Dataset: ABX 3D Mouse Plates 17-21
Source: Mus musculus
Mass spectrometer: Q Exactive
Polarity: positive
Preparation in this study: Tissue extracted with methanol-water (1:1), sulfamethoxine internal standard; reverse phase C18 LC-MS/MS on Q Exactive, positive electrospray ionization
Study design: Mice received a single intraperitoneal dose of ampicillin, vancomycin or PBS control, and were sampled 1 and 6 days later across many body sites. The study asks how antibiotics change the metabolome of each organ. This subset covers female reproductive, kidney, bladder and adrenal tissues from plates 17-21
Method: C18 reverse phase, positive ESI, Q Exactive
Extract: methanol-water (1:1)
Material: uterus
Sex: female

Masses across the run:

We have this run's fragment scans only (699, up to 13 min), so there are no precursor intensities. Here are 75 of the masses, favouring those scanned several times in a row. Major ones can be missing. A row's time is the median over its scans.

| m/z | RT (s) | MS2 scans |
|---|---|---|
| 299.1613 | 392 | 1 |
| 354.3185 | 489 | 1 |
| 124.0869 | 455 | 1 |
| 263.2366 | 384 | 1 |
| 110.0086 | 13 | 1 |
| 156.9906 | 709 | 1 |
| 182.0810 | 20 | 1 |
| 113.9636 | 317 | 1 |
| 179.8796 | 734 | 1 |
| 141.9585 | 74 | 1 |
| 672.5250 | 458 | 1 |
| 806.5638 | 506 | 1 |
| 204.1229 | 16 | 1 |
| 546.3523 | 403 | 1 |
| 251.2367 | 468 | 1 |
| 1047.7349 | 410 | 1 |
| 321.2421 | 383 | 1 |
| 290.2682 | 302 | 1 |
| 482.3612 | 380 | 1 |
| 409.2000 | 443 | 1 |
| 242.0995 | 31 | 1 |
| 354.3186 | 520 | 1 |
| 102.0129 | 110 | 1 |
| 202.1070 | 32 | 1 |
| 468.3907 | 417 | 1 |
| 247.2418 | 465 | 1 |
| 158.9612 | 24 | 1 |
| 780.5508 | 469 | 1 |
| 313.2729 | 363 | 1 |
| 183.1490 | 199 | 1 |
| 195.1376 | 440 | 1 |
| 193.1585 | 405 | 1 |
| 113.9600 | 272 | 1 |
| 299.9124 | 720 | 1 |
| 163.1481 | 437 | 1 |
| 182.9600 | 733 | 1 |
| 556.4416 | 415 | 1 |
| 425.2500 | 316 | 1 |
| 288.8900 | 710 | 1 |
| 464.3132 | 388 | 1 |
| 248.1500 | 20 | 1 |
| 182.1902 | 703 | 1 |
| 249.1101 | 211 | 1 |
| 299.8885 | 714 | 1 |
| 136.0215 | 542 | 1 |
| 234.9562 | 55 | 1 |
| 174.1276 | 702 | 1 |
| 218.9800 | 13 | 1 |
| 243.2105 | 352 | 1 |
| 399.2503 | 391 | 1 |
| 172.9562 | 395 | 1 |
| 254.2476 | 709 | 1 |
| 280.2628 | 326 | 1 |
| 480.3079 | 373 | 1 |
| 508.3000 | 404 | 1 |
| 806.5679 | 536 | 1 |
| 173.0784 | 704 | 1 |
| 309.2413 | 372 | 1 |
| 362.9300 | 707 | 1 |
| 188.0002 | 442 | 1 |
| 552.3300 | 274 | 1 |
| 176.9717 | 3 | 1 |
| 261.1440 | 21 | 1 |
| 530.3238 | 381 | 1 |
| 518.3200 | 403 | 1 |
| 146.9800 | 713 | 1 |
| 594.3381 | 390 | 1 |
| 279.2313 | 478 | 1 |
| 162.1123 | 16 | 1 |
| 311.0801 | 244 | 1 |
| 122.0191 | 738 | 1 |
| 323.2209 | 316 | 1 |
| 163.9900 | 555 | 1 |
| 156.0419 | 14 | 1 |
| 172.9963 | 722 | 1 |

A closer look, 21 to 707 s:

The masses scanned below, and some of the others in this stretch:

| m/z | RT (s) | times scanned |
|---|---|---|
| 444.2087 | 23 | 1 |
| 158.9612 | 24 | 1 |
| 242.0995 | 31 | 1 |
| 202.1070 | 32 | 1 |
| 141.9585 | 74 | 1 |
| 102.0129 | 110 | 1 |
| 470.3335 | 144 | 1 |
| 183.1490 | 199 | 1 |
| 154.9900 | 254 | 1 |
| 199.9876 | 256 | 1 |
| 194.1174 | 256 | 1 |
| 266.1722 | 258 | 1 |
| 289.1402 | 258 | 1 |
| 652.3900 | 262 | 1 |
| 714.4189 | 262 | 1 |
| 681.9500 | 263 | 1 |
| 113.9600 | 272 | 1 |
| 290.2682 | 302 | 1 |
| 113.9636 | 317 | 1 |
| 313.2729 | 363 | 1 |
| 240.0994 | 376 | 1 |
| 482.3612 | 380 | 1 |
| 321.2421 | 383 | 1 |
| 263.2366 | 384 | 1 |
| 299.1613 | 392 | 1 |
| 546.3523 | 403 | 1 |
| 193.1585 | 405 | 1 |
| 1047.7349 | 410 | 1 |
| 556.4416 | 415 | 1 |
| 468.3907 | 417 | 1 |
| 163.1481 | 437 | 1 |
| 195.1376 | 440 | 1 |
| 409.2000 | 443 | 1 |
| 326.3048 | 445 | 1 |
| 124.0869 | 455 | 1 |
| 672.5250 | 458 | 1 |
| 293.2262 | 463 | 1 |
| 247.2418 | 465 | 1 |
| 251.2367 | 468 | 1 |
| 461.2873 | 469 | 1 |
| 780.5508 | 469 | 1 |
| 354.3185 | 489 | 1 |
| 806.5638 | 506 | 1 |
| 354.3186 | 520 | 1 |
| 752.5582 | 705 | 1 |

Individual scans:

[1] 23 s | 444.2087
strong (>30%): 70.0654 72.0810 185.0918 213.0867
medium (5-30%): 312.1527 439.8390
Ion C18H30N5O8+, likely [M+H]+ of C18H29N5O8; structure open. Estimated probability 0.98. Class: Polypeptides.
Peaks: 213.0867: C9H13N2O4+; 185.0918: C8H13N2O3+; 72.0810: C4H10N+; 70.0654: C4H8N+
Structure candidates for C18H29N5O8 [M+H]+, most likely first: CC(C)C(NC(=O)C1CCCN1C(=O)C(N)CC(=O)O)C(=O)NC(CC(N)=O)C(=O)O (in silico): 0.18; not listed: 0.82

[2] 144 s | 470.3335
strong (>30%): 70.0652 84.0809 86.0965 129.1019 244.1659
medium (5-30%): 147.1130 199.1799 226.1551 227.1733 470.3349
The ion is C23H44N5O5+. Estimated probability 1.00. Class: Polypeptides.
Peaks: 470.3349: precursor; 244.1659: C11H22N3O3+; 226.1551: C11H20N3O2+; 199.1799: C11H23N2O+; 147.1130: C6H15N2O2+; 129.1019: C6H13N2O+; 86.0965: C5H12N+; 84.0809: C5H10N+; 70.0652: C4H8N+

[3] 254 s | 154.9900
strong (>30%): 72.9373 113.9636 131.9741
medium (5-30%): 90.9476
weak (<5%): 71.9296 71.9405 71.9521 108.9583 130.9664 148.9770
Reads as inorganic or metal-containing ion. Estimated probability 0.80.

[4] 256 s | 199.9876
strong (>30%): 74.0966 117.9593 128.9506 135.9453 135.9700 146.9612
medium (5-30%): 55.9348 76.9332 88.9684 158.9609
Reads as inorganic or metal-containing ion. Estimated probability 0.80.

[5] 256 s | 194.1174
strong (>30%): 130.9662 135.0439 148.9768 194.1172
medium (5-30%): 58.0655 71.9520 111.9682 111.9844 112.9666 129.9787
The ion is C11H16NO2+. Much of the strong signal is not assigned to this ion.

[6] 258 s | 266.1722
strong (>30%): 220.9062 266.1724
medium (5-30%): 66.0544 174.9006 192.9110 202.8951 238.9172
Reads as inorganic or metal-containing ion. Estimated probability 0.80.

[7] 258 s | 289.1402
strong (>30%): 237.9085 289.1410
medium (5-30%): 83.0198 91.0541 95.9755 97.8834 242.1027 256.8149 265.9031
Tentative composition C15H22NaO4+. A better scan would help confirm this.

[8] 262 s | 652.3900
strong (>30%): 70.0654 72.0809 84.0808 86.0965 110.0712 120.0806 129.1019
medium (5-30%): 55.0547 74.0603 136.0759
Fragments with one fitting formula: 136.0759 C8H10NO+, 129.1019 C6H13N2O+, 120.0806 C8H10N+, 110.0712 C5H8N3+, 86.0965 C5H12N+, 84.0808 C5H10N+, 74.0603 C3H8NO+, 72.0809 C4H10N+, 70.0654 C4H8N+, 55.0547 C4H7+.

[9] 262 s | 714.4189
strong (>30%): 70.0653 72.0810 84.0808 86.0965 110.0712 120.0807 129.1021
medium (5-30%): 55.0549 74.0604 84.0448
Fragments with one fitting formula: 129.1021 C6H13N2O+, 120.0807 C8H10N+, 110.0712 C5H8N3+, 86.0965 C5H12N+, 84.0808 C5H10N+, 84.0448 C4H6NO+, 74.0604 C3H8NO+, 72.0810 C4H10N+, 70.0653 C4H8N+.

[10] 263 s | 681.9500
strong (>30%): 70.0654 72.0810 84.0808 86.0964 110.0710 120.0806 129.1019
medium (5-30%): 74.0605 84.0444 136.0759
Fragments with one fitting formula: 136.0759 C8H10NO+, 129.1019 C6H13N2O+, 120.0806 C8H10N+, 110.0710 C5H8N3+, 86.0964 C5H12N+, 84.0808 C5H10N+, 84.0444 C4H6NO+, 74.0605 C3H8NO+, 72.0810 C4H10N+, 70.0654 C4H8N+.

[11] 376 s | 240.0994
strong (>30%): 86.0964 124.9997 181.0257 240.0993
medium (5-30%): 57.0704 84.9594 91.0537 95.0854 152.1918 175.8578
The ion is C8H19NO5P+. Estimated probability 1.00. Class: Organic phosphoric acids and derivatives. Possibly formed in the source.
Peaks: 240.0993: precursor; 181.0257: C5H10O5P+; 124.9997: C2H6O4P+; 95.0854: C7H11+; 91.0537: C7H7+; 86.0964: C5H12N+; 57.0704: C4H9+

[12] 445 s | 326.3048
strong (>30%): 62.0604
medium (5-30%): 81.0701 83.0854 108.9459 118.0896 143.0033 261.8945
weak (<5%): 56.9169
[M+H]+ of NAE 18:1, C20H39NO2 (rule-based lipid annotation). The chain is known only by its carbons and double bonds.
Peaks: 83.0854: C6H11+; 81.0701: C6H9+; 62.0604: C2H8NO+

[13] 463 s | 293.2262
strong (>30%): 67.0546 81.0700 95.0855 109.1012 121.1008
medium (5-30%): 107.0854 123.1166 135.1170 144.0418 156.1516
The ion is C22H29+. Estimated probability 0.95.
Peaks: 135.1170: C10H15+; 123.1166: C9H15+; 121.1008: C9H13+; 109.1012: C8H13+; 107.0854: C8H11+; 95.0855: C7H11+; 81.0700: C6H9+; 67.0546: C5H7+

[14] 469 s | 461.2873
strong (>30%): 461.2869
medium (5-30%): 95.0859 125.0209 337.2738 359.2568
Ion C25H42NaO6+, likely [M+Na]+ of C25H42O6; structure open. Estimated probability 0.91.
Peaks: 461.2869: precursor; 359.2568: C23H35O3+; 337.2738: C21H37O3+; 125.0209: C4H6NaO3+; 95.0859: C7H11+

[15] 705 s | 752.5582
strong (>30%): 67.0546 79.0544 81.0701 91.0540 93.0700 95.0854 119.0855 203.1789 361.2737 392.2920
C43H78NO7P, [M+H]+: PE O-38:5 or an isomer (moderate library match). Compound class: ether phosphatidylethanolamine.
Peaks: 392.2920: C20H43NO4P+; 361.2737: C23H37O3+; 203.1789: C15H23+; 119.0855: C9H11+; 95.0854: C7H11+; 93.0700: C7H9+; 91.0540: C7H7+

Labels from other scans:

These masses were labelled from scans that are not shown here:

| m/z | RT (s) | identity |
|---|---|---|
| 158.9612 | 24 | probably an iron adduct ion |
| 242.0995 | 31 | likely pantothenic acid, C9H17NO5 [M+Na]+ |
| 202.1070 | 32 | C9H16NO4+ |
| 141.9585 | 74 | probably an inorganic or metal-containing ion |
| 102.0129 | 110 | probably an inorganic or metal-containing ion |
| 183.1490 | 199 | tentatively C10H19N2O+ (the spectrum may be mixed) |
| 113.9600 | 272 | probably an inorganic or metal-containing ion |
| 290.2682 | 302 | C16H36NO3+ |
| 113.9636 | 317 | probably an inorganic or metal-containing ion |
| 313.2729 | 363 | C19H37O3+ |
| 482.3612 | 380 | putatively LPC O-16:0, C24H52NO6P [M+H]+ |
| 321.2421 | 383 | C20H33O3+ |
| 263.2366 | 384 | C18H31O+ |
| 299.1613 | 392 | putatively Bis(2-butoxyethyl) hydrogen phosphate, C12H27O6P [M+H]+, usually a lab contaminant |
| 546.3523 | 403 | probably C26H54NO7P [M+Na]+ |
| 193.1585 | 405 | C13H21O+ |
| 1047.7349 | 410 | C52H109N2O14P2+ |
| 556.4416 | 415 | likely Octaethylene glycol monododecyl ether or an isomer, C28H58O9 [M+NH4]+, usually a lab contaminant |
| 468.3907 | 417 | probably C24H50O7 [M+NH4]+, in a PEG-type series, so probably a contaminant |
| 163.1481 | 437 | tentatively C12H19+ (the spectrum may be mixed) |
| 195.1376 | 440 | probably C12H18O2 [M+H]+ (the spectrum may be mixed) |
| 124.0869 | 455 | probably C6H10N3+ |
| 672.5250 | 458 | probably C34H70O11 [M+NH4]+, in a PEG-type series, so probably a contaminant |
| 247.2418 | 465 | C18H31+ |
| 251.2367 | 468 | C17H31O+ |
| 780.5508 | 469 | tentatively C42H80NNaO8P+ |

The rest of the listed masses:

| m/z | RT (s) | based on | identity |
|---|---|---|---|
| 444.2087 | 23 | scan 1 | probably C18H29N5O8 [M+H]+ |
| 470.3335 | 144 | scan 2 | C23H44N5O5+ |
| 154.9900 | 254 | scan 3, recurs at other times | probably an inorganic or metal-containing ion (perhaps background, or a peak's tail) |
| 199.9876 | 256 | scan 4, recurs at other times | probably an inorganic or metal-containing ion (perhaps background, or a peak's tail) |
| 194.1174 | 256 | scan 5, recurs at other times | probably C11H16NO2+ (the spectrum may be mixed) (perhaps background, or a peak's tail) |
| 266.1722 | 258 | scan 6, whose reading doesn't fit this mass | unknown |
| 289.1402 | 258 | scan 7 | tentatively C15H22NaO4+ |
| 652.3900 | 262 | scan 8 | unknown |
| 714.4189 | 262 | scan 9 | unknown |
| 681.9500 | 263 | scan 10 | unknown |
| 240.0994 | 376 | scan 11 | C8H19NO5P+ |
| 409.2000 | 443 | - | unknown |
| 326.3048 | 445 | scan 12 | NAE 18:1, C20H39NO2 [M+H]+ |
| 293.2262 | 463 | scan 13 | C22H29+ |
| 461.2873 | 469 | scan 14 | probably C25H42O6 [M+Na]+ |
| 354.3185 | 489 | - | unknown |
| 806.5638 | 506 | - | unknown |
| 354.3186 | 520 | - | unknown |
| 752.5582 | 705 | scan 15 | tentatively PE O-38:5 or an isomer, C43H78NO7P [M+H]+ |